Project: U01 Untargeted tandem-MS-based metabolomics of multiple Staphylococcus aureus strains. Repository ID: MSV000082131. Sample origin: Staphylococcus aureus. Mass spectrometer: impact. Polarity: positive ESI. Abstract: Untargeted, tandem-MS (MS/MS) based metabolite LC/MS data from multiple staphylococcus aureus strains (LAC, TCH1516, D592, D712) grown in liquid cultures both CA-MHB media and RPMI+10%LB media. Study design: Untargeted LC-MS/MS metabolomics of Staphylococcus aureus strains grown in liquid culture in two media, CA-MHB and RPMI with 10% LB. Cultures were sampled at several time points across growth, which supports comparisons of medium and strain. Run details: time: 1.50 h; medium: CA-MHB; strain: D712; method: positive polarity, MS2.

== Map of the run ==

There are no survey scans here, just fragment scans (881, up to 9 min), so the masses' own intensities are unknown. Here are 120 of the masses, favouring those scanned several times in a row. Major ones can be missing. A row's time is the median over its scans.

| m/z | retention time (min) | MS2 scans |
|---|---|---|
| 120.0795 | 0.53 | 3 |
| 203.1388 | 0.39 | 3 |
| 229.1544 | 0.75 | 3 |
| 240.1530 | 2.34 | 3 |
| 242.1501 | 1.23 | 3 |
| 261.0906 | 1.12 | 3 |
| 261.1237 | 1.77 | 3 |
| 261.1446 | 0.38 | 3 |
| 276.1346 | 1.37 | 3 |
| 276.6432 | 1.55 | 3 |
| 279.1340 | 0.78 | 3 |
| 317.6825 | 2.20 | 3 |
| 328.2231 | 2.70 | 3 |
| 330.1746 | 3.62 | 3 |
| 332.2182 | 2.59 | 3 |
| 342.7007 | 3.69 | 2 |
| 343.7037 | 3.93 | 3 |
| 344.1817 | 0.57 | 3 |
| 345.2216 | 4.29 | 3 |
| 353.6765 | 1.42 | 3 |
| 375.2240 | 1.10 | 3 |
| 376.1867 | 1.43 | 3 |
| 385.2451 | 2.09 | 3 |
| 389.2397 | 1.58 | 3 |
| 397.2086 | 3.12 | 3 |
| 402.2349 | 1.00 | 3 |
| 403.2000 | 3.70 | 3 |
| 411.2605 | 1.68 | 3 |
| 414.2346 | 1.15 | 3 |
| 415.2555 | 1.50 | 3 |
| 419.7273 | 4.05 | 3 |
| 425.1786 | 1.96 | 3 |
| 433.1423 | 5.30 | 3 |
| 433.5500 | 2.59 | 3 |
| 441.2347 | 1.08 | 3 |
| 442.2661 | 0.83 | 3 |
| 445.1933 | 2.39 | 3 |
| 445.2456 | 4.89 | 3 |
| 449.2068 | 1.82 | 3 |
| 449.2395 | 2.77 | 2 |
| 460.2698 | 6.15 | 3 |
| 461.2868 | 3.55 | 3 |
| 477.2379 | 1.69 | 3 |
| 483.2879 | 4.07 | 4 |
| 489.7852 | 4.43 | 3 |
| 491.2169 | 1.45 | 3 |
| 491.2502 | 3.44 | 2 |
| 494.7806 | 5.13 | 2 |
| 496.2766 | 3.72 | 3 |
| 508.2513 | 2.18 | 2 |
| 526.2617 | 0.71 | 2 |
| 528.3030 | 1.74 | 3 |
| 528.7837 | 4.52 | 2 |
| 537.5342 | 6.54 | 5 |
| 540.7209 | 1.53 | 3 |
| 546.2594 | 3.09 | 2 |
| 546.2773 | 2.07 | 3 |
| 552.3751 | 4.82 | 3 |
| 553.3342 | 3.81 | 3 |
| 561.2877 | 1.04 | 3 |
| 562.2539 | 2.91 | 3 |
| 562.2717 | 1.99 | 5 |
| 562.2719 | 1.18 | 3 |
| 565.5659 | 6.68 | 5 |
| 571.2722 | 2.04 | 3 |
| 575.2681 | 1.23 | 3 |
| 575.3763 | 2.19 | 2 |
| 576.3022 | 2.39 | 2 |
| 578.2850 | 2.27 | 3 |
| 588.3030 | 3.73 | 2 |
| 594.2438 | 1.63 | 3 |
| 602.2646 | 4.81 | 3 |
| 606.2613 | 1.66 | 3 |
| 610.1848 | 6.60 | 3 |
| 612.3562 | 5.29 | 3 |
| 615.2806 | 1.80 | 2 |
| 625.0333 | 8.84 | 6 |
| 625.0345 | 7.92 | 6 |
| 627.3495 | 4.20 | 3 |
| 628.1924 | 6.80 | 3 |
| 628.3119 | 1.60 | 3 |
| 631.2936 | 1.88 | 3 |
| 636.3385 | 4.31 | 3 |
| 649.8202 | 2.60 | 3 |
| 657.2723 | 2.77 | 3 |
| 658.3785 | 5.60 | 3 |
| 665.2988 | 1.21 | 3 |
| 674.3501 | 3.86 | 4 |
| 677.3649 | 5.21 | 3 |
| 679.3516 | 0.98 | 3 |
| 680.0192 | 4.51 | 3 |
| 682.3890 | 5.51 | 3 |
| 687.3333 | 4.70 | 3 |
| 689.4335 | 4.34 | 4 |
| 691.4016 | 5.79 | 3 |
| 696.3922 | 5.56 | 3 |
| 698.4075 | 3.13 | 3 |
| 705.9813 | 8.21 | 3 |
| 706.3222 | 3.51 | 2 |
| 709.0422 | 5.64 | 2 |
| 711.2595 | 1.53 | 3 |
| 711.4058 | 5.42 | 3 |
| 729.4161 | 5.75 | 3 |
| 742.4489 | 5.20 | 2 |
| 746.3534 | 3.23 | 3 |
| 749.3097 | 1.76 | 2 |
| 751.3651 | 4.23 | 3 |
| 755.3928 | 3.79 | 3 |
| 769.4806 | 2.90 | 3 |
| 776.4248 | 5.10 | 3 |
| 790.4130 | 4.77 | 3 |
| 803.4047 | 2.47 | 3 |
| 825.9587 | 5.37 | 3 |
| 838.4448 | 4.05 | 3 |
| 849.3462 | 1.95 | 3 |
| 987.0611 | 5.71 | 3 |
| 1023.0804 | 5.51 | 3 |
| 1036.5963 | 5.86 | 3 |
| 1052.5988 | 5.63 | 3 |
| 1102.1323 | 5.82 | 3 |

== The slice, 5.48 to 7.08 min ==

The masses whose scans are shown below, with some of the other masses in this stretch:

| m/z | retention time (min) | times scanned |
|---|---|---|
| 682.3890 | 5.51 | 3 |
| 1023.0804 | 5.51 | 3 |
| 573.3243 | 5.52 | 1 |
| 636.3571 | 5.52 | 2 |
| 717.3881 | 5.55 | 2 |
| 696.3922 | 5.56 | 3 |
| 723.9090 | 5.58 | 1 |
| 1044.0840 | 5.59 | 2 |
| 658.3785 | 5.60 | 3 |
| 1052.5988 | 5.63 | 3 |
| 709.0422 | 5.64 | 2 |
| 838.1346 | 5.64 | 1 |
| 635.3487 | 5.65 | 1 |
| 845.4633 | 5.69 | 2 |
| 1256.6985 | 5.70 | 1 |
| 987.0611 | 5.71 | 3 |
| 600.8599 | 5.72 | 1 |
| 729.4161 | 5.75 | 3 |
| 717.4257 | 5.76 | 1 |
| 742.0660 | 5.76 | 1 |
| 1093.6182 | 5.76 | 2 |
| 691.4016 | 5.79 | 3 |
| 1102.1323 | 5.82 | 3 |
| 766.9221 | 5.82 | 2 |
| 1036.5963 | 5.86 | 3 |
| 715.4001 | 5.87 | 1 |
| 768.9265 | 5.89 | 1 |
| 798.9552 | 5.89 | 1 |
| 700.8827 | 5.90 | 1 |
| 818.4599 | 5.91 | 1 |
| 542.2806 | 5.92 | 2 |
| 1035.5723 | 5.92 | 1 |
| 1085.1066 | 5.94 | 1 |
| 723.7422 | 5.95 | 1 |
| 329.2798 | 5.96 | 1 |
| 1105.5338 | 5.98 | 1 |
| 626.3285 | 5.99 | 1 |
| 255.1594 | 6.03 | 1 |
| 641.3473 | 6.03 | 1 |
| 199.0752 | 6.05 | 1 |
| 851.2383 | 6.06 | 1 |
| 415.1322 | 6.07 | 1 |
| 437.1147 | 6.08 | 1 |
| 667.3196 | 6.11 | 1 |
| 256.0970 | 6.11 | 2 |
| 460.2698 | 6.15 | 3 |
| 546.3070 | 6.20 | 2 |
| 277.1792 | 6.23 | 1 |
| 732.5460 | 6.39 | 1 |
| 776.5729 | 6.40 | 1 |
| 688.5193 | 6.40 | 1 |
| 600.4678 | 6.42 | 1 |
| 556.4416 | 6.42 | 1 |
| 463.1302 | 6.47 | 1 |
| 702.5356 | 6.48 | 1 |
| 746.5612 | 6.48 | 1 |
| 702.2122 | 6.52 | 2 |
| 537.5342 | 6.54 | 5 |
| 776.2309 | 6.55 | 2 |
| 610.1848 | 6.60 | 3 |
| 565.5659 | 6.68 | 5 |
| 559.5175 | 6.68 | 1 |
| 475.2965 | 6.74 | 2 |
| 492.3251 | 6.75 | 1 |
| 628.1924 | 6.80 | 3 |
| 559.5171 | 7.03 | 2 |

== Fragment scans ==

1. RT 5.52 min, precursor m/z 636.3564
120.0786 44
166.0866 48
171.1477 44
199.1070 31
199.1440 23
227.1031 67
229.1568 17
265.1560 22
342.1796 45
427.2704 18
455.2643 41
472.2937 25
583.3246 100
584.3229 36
Not annotated.

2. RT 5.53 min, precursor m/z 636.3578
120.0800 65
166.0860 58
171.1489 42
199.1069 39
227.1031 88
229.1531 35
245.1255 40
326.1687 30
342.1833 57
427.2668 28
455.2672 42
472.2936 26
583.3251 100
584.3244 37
Fragments with one fitting formula: 120.0800 C8H10N+. Often a marker: 120.0800 (phenylalanine immonium); isomers are possible.

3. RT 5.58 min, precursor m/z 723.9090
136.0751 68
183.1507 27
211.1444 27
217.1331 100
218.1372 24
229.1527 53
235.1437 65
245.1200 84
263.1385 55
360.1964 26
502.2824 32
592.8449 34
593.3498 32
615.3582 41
No confident match or formula.

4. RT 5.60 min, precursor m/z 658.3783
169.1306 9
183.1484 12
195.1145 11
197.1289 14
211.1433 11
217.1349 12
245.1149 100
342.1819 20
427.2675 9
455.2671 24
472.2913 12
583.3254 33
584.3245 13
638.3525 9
Unknown.

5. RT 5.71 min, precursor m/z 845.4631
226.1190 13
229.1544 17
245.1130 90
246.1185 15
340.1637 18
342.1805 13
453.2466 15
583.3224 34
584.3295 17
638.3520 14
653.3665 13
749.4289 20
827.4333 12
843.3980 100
No annotation.

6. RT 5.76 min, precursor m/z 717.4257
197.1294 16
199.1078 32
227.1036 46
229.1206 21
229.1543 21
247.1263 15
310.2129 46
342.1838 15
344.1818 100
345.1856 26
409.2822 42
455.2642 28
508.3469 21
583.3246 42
No confident match or formula.

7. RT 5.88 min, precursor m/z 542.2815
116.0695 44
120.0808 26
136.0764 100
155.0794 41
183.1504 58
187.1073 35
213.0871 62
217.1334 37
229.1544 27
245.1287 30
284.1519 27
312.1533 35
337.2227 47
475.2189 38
Fragments with one fitting formula: 120.0808 C8H10N+, 116.0695 C5H10NO2+. Often a marker: 120.0808 (phenylalanine immonium); isomers are possible.

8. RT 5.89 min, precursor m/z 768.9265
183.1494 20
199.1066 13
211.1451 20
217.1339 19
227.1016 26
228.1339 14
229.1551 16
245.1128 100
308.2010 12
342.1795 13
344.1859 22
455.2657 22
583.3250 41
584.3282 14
Unknown.

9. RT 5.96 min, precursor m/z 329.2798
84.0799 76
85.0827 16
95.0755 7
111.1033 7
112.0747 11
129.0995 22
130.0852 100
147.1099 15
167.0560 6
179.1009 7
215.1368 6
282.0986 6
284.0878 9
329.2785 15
[M+H]+ of C18H36N2O3; a weak lead is Lys-C12:0, CCCCCCCCCCCC(=O)NC(CCCCN)C(=O)O or something close to it. (p = 0.65). Class: Carboxylic acids and derivatives.
Peak formulas, by exact mass:
  84.0799 C5H10N+
  112.0747 C6H10NO+
  130.0852 C6H12NO2+
  215.1368 C10H19N2O3+
  329.2785 precursor
Chance of each structure for C18H36N2O3 [M+H]+:
  32% Lys-C12:0, CCCCCCCCCCCC(=O)NC(CCCCN)C(=O)O
  68% something else

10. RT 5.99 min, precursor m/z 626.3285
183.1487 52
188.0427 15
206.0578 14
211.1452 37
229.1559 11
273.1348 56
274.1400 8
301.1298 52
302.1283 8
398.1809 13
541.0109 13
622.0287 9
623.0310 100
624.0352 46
Ion C31H44N7O7+, likely [M+H]+ of C31H43N7O7; structure open. (p = 0.94).
Peak formulas, by exact mass:
  183.1487 C10H19N2O+
  211.1452 C16H19+
  302.1283 C19H16N3O+
  398.1809 C20H24N5O4+

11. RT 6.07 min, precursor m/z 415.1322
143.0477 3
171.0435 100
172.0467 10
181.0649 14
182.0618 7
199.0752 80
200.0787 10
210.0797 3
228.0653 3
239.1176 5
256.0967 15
C21H22N2O5S, seen as [M+H]+. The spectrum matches nafcillin, CCOc1ccc2ccccc2c1C(=O)NC1C(=O)N2C1SC(C)(C)C2C(=O)O (MSI level 2). Belongs to Organic acids and derivatives / Carboxylic acids and derivatives.
Peak formulas, by exact mass:
  143.0477 C10H7O+
  181.0649 C13H9O+
  182.0618 C9H12NOS+
  210.0797 C7H16NO4S+
  239.1176 C15H15N2O+

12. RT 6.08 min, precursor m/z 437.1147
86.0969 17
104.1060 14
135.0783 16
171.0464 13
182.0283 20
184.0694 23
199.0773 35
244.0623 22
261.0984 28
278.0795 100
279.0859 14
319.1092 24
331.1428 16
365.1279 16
Elutes with scan 11, and together they fit one molecule, C21H22N2O5S, as [M+H]+ there and [M+Na]+ here. Tentatively nafcillin, CCOc1ccc2ccccc2c1C(O)=NC1C(=O)N2C1SC(C)(C)C2C(=O)O (C21H22N2O5S, [M+Na]+). (p = 0.58).
Peak formulas, by exact mass:
  86.0969 C5H12N+
  104.1060 C5H14NO+
  171.0464 C8H11O2S+
  199.0773 C10H15O2S+
  261.0984 C15H14N2NaO+
Chance of each structure for C21H22N2O5S [M+Na]+:
  58% nafcillin, CCOc1ccc2ccccc2c1C(O)=NC1C(=O)N2C1SC(C)(C)C2C(=O)O
  17% CCOc1ccc2ccccc2c1NC(=O)C1C(=O)N2C1SC(C)(C)C2C(=O)O
  25% something else

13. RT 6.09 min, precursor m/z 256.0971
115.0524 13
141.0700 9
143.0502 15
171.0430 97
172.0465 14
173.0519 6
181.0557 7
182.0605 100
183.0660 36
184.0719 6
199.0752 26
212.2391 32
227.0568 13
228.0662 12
Ion C15H14NO3+, likely [M+H]+ of C15H13NO3; structure open. (p = 0.72).
Peak formulas, by exact mass:
  115.0524 C9H7+
  141.0700 C11H9+
  171.0430 C11H7O2+ (loss of C4H7NO)
  182.0605 C12H8NO+ (loss of C3H6O2)
  199.0752 C13H11O2+ (loss of C2H3NO)
  228.0662 C13H10NO3+ (loss of C2H4)

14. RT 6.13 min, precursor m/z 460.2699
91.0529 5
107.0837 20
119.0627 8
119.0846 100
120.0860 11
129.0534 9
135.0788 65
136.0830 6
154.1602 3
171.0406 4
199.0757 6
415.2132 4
Composition C26H38NO6+; not identified further. This scan alone may not settle the call. (p = 0.96).
Peak formulas, by exact mass:
  91.0529 C7H7+
  107.0837 C8H11+
  119.0846 C9H11+
  129.0534 C6H9O3+
  135.0788 C9H11O+
  199.0757 C13H11O2+

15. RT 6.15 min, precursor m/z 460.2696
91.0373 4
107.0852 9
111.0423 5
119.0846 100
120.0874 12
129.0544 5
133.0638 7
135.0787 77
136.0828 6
Composition C26H38NO6+; not identified further. This scan alone may not settle the call. (p = 0.96).
Peak formulas, by exact mass:
  107.0852 C8H11+
  111.0423 C6H7O2+
  119.0846 C9H11+
  129.0544 C6H9O3+
  133.0638 C9H9O+
  135.0787 C9H11O+

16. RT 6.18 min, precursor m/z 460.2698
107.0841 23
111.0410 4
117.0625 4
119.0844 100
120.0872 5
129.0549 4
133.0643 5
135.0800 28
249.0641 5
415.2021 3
Composition C26H38NO6+; not identified further. This scan alone may not settle the call. (p = 0.96).
Peak formulas, by exact mass:
  107.0841 C8H11+
  119.0844 C9H11+
  129.0549 C6H9O3+
  133.0643 C9H9O+
  135.0800 C9H11O+

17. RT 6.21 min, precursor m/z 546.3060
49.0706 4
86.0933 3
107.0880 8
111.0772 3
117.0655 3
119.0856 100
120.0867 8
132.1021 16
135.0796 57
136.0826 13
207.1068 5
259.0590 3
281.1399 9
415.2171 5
Fragments with one fitting formula: 132.1021 C6H14NO2+, 119.0856 C9H11+.

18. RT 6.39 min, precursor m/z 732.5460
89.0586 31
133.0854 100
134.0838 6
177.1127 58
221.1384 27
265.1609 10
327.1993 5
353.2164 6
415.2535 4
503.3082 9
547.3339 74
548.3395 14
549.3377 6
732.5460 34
Ion C36H78NO13+, likely [M+NH4]+ of C36H74O13; structure open. (p = 0.84). Class: Organooxygen compounds.
Peak formulas, by exact mass:
  89.0586 C4H9O2+
  133.0854 C6H13O3+
  177.1127 C8H17O4+
  221.1384 C10H21O5+
  265.1609 C12H25O6+
  327.1993 C14H31O8+
  353.2164 C16H33O8+
  415.2535 C18H39O10+
  547.3339 C24H51O13+
  732.5460 precursor
Chance of each structure for C36H74O13 [M+NH4]+:
  24% CCCCCCCCCCCCOCCOCCOCCOCCOCCOCCOCCOCCOCCOCCOCCOCCO
  4% CCCCCCCCCCC(C)OCCOCCOCCOCCOCCOCCOCCOCCOCCOCCOCCOCCO (in silico)
  72% something else

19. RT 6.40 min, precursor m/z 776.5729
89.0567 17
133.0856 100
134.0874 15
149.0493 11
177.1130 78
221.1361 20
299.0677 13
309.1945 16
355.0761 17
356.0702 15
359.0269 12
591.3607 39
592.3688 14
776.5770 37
Best ion formula, uncertain: C38H82NO14+. The call may need more than this one scan. (p = 0.62).
Peak formulas, by exact mass:
  133.0856 C6H13O3+
  221.1361 C10H21O5+
  591.3607 C26H55O14+
  776.5770 precursor

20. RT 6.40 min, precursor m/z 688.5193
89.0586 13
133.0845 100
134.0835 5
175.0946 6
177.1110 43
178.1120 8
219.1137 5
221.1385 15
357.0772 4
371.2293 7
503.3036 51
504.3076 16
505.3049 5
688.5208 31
Ion C34H74NO12+, likely [M+NH4]+ of C34H70O12; structure open. (p = 0.74). Class: Organooxygen compounds.
Peak formulas, by exact mass:
  89.0586 C4H9O2+
  133.0845 C6H13O3+
  175.0946 C8H15O4+
  177.1110 C8H17O4+
  221.1385 C10H21O5+
  503.3036 C22H47O12+
  688.5208 precursor

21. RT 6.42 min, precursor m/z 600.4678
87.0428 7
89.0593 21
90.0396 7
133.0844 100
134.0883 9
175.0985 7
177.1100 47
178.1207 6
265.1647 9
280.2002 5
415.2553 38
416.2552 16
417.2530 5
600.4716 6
[M+NH4]+ of C30H62O10; probably Polidocanol, CCCCCCCCCCCCOCCOCCOCCOCCOCCOCCOCCOCCOCCO or a near isomer. (p = 0.70). Class: Organooxygen compounds.
Peak formulas, by exact mass:
  87.0428 C4H7O2+
  89.0593 C4H9O2+
  133.0844 C6H13O3+
  177.1100 C8H17O4+
  178.1207 C11H16NO+
  265.1647 C12H25O6+
  415.2553 C18H39O10+
  600.4716 precursor

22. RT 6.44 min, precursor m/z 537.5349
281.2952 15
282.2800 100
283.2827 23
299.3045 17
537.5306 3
[M+H]+ of C34H68N2O2; a weak lead is N-[2-(hexadecanoylamino)ethyl]hexadecanamide, CCCCCCCCCCCCCCCC(=O)NCCNC(=O)CCCCCCCCCCCCCCC or something close to it. (p = 0.67). Class: Fatty Acyls.
Peak formulas, by exact mass:
  281.2952 C18H37N2+
  282.2800 C18H36NO+
  299.3045 C18H39N2O+
  537.5306 precursor

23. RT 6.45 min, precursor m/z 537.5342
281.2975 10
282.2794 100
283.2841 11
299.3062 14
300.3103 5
[M+H]+ of C34H68N2O2; a weak lead is N-[2-(hexadecanoylamino)ethyl]hexadecanamide, CCCCCCCCCCCCCCCC(=O)NCCNC(=O)CCCCCCCCCCCCCCC or something close to it. (p = 0.68). Class: Fatty Acyls.
Peak formulas, by exact mass:
  282.2794 C18H36NO+
  299.3062 C18H39N2O+

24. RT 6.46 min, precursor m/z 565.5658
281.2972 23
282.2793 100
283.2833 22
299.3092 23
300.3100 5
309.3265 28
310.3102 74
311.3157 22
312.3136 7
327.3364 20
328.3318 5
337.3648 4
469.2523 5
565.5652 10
[M+H]+ of C36H72N2O2; probably N-[2-(hexadecanoylamino)ethyl]octadecanamide, CCCCCCCCCCCCCCCCCC(=O)NCCNC(=O)CCCCCCCCCCCCCCC or a near isomer. (p = 0.73). Class: Fatty Acyls.
Peak formulas, by exact mass:
  282.2793 C18H36NO+
  309.3265 C20H41N2+
  310.3102 C20H40NO+
  327.3364 C20H43N2O+
  565.5652 precursor

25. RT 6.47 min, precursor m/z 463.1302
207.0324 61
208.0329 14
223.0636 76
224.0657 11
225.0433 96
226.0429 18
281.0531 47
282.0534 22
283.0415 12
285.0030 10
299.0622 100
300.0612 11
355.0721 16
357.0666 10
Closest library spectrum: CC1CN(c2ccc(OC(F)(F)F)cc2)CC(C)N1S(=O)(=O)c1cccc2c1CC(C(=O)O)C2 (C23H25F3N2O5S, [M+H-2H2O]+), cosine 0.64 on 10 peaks; too weak to name it.

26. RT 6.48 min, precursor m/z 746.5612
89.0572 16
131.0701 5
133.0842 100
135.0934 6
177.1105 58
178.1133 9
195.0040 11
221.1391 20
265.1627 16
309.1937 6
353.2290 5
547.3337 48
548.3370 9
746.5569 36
Best ion formula, uncertain: C37H80NO13+. (p = 0.75). Class: Organooxygen compounds.
Peak formulas, by exact mass:
  131.0701 C6H11O3+
  133.0842 C6H13O3+
  177.1105 C8H17O4+
  265.1627 C12H25O6+
  353.2290 C20H33O5+
  547.3337 C24H51O13+
  746.5569 precursor

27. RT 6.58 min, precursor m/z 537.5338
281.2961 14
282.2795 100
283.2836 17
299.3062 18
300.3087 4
[M+H]+ of C34H68N2O2; a weak lead is N-[2-(hexadecanoylamino)ethyl]hexadecanamide, CCCCCCCCCCCCCCCC(=O)NCCNC(=O)CCCCCCCCCCCCCCC or something close to it. (p = 0.68). Class: Fatty Acyls.
Peak formulas, by exact mass:
  281.2961 C18H37N2+
  282.2795 C18H36NO+
  299.3062 C18H39N2O+

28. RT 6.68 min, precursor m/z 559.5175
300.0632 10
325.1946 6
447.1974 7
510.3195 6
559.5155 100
Composition C34H68N2NaO2+; not identified further. This ion alone may not settle the call.

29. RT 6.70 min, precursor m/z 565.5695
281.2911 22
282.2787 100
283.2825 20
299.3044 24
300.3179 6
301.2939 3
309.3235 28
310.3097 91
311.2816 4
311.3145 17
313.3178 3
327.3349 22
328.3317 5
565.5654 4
[M+H]+ of C36H72N2O2; probably N-[2-(hexadecanoylamino)ethyl]octadecanamide, CCCCCCCCCCCCCCCCCC(=O)NCCNC(=O)CCCCCCCCCCCCCCC or a near isomer. (p = 0.73). Class: Fatty Acyls.
Peak formulas, by exact mass:
  282.2787 C18H36NO+
  299.3044 C18H39N2O+
  309.3235 C20H41N2+
  310.3097 C20H40NO+
  327.3349 C20H43N2O+
  565.5654 precursor

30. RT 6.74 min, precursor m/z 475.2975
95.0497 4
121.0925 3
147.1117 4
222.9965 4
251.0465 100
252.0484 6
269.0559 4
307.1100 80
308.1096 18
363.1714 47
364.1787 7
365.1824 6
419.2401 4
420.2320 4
Ion C28H44O4P+, likely [M+H]+ of C28H43O4P; structure open. (p = 0.88).
Peak formulas, by exact mass:
  307.1100 C16H20O4P+
  363.1714 C20H28O4P+

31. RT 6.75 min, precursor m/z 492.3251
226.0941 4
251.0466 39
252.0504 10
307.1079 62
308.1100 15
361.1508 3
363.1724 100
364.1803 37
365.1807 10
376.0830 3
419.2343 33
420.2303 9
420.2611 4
Elutes with scan 30, and the two masses fit one molecule, C28H43O4P, as [M+H]+ there and [M+NH4]+ here. Tentatively bis(2,4-ditert-butylphenyl) hydrogen phosphate, CC(C)(C)c1ccc(OP(=O)(O)Oc2ccc(C(C)(C)C)cc2C(C)(C)C)c(C(C)(C)C)c1 (C28H43O4P, [M+NH4]+). (p = 0.63). Class: Organic phosphoric acids and derivatives.
Peak formulas, by exact mass:
  307.1079 C16H20O4P+
  363.1724 C20H28O4P+
  419.2343 C24H36O4P+ (loss of C4H11N)
  420.2303 C23H35NO4P+ (loss of C5H12)
  420.2611 C24H39NO3P+ (loss of C4H8O)
Chance of each structure for C28H43O4P [M+NH4]+:
  63% bis(2,4-ditert-butylphenyl) hydrogen phosphate, CC(C)(C)c1ccc(OP(=O)(O)Oc2ccc(C(C)(C)C)cc2C(C)(C)C)c(C(C)(C)C)c1
  4% bis(2,6-ditert-butylphenyl) hydrogen phosphate, CC(C)(C)c1cccc(C(C)(C)C)c1OP(=O)(O)Oc1c(C(C)(C)C)cccc1C(C)(C)C
  3% bis(3,5-ditert-butylphenyl) hydrogen phosphate, CC(C)(C)c1cc(OP(=O)(O)Oc2cc(C(C)(C)C)cc(C(C)(C)C)c2)cc(C(C)(C)C)c1
  30% something else

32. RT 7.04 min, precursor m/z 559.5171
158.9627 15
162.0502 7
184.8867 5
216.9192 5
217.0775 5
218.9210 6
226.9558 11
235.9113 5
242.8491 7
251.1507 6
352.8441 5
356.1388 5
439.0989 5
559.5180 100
Composition C34H68N2NaO2+; not identified further. This ion alone may not settle the call.

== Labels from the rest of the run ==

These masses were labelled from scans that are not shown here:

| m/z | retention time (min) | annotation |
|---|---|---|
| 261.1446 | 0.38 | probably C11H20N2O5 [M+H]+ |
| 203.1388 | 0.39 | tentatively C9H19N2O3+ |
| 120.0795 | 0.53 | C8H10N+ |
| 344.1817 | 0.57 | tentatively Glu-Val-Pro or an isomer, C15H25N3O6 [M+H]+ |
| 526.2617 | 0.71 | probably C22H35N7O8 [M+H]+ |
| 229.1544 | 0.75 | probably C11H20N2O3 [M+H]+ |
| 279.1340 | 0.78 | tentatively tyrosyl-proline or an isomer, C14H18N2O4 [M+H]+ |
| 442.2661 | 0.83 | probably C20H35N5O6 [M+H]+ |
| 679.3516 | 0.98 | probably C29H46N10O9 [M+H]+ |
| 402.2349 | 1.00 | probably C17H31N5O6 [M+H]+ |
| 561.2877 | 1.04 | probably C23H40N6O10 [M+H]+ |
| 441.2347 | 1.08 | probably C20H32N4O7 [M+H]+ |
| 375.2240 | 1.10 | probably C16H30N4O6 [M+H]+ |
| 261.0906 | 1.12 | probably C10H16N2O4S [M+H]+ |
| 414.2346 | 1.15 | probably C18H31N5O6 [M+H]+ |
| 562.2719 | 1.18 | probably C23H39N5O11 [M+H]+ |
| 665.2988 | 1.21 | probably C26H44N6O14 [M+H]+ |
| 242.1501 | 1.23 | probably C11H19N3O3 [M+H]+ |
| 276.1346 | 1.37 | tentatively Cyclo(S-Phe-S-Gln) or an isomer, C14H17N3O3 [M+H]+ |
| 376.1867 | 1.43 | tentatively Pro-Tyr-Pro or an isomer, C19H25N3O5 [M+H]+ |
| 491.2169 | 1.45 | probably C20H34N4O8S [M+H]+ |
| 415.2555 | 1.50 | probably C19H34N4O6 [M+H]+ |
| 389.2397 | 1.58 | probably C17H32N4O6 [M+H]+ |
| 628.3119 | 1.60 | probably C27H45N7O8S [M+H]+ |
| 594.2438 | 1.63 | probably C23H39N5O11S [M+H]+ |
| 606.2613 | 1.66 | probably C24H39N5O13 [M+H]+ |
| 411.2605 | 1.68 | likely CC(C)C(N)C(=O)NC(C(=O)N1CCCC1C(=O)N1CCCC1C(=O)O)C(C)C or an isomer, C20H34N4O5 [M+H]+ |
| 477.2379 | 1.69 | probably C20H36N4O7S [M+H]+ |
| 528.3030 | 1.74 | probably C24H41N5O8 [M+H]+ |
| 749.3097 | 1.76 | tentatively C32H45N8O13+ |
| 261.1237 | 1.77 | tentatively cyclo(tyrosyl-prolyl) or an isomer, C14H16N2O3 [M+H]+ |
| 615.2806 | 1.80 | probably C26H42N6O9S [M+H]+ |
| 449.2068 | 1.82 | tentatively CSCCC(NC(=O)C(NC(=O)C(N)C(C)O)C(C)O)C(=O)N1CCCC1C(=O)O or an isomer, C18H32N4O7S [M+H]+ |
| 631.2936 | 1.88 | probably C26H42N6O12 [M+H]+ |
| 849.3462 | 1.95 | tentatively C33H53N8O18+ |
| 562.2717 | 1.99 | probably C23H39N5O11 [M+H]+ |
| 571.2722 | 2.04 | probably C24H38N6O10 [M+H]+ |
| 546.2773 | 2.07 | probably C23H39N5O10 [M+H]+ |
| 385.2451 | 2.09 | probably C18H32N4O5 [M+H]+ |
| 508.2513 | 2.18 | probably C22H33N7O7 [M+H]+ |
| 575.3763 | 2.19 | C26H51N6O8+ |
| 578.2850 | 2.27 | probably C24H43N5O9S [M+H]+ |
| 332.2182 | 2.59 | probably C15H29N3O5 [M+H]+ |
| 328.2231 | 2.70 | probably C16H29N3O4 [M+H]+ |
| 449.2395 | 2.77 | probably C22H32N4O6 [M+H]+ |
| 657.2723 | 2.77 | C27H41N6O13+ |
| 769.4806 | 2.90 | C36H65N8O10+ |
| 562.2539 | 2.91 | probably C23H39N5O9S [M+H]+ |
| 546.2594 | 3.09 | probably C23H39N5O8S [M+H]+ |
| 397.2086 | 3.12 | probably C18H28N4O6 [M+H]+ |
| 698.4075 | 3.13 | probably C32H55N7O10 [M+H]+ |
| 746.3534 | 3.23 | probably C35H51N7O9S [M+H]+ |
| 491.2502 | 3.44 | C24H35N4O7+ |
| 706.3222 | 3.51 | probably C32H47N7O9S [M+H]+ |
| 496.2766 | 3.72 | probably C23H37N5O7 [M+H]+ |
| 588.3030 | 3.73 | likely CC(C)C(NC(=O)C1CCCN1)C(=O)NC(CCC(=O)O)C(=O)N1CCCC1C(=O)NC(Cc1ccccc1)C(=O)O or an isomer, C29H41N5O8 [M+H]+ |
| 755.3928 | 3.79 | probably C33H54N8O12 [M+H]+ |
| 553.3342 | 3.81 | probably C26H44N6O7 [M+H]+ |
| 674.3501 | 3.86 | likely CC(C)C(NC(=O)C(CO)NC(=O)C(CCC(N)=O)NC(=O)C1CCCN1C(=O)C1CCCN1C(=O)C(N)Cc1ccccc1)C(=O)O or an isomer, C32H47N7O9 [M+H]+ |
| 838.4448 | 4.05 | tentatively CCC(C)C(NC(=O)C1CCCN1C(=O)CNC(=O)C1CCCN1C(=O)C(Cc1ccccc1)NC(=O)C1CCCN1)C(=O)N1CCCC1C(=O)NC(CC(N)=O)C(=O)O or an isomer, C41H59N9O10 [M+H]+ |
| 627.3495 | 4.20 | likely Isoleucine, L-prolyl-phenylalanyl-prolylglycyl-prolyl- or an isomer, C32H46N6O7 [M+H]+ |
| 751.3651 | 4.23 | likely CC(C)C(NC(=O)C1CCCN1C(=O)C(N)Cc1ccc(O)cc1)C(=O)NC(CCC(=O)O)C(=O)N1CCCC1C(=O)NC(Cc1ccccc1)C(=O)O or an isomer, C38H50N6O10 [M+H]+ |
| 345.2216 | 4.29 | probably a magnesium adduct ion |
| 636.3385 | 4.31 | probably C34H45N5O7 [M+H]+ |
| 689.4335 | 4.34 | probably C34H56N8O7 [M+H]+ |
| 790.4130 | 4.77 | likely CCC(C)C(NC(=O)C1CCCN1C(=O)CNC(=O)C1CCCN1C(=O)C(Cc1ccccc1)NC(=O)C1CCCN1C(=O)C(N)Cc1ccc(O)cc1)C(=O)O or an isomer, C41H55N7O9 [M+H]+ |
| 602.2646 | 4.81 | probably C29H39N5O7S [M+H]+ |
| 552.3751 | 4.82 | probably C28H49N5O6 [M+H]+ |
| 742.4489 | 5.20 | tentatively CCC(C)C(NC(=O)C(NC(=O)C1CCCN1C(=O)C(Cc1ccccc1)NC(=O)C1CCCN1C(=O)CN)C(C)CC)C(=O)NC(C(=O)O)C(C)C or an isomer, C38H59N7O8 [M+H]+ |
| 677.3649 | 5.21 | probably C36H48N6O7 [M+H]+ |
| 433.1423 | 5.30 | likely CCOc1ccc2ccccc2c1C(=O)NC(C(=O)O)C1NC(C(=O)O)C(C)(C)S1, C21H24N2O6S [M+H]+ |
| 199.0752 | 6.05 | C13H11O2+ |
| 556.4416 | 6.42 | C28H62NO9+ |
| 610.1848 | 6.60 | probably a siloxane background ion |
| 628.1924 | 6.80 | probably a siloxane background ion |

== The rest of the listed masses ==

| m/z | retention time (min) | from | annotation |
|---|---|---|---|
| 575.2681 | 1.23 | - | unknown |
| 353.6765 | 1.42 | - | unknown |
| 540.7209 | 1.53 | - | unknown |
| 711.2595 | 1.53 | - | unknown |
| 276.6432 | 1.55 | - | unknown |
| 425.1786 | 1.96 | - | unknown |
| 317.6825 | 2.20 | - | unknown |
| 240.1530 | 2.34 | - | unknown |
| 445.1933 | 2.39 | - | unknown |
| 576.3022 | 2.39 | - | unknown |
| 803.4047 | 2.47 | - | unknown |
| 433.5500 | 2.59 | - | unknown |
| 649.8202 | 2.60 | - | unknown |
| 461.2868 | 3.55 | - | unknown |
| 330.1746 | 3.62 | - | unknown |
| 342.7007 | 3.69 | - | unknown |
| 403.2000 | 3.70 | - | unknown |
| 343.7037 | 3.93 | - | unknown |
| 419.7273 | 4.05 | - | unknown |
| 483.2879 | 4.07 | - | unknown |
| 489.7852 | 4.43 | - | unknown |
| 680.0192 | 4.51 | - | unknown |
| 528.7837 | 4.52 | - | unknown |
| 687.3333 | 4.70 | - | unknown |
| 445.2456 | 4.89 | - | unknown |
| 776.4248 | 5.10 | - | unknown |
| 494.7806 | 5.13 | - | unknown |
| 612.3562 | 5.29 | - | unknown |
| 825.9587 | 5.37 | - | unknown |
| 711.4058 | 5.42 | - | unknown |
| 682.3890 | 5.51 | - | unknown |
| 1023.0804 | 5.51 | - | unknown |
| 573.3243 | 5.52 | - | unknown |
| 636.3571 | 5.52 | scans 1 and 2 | unknown |
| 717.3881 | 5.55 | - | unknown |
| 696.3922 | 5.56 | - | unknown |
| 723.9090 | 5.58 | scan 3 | unknown |
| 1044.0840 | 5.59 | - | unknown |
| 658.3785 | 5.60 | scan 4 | unknown |
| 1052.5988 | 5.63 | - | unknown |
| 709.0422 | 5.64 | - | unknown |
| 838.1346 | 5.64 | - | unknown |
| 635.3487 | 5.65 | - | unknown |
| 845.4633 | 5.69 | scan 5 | unknown |
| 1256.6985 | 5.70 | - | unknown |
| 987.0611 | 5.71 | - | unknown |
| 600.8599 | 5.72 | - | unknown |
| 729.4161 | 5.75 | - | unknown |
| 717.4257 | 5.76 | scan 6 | unknown |
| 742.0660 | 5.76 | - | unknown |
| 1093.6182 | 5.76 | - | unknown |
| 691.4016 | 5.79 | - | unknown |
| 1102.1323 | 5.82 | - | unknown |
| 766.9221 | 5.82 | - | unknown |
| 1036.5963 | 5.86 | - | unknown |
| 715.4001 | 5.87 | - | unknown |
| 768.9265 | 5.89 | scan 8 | unknown |
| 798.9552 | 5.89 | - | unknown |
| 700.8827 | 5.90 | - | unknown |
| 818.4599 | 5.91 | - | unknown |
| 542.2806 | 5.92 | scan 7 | unknown |
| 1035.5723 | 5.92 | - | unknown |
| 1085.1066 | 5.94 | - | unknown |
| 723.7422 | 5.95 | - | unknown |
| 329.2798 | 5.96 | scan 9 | tentatively Lys-C12:0 or an isomer, C18H36N2O3 [M+H]+ |
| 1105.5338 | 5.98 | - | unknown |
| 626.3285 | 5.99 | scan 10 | probably C31H43N7O7 [M+H]+ |
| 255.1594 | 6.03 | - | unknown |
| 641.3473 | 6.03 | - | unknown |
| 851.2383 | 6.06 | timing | probably [2M+Na]+ of the molecule that gives 415.1322 (putatively nafcillin) |
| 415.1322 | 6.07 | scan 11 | putatively nafcillin, C21H22N2O5S [M+H]+ |
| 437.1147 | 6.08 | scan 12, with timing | probably [M+Na]+ of the molecule that gives 415.1322 (putatively nafcillin) |
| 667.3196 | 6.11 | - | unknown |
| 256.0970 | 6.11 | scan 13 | probably C15H13NO3 [M+H]+ |
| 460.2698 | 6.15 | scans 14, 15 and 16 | probably C26H38NO6+ |
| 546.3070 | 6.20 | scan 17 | unknown |
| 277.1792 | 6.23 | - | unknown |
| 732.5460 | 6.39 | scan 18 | probably C36H74O13 [M+NH4]+ |
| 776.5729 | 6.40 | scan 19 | tentatively C38H82NO14+ |
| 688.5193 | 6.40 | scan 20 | probably C34H70O12 [M+NH4]+ |
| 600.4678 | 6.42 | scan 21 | likely Polidocanol or an isomer, C30H62O10 [M+NH4]+, usually a lab contaminant |
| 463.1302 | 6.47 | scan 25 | unknown |
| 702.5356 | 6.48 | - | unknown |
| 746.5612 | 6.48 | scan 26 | tentatively C37H80NO13+ |
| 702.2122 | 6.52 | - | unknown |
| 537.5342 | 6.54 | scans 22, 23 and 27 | tentatively N-[2-(hexadecanoylamino)ethyl]hexadecanamide or an isomer, C34H68N2O2 [M+H]+, usually a lab contaminant |
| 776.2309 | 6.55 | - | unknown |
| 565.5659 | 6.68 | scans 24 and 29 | likely N-[2-(hexadecanoylamino)ethyl]octadecanamide or an isomer, C36H72N2O2 [M+H]+, usually a lab contaminant |
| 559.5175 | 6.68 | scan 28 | probably C34H68N2NaO2+ |
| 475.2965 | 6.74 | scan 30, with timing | probably [M+H]+ of the molecule that gives 492.3251 (C28H43O4P), usually a lab contaminant |
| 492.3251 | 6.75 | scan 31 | tentatively bis(2,4-ditert-butylphenyl) hydrogen phosphate, C28H43O4P [M+NH4]+, usually a lab contaminant |
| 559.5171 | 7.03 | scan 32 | probably C34H68N2NaO2+ |
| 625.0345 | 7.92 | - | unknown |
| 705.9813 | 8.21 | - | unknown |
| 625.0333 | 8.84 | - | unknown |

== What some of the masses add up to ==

- At 6.07 min, 3 masses probably come from one molecule, putatively nafcillin (C21H22N2O5S): 415.1322 [M+H]+, 437.1147 [M+Na]+ and 851.2383 [2M+Na]+.
- At 6.75 min, 2 masses probably come from one molecule, tentatively bis(2,4-ditert-butylphenyl) hydrogen phosphate (C28H43O4P), usually a lab contaminant: 492.3251 [M+NH4]+ and 475.2965 [M+H]+.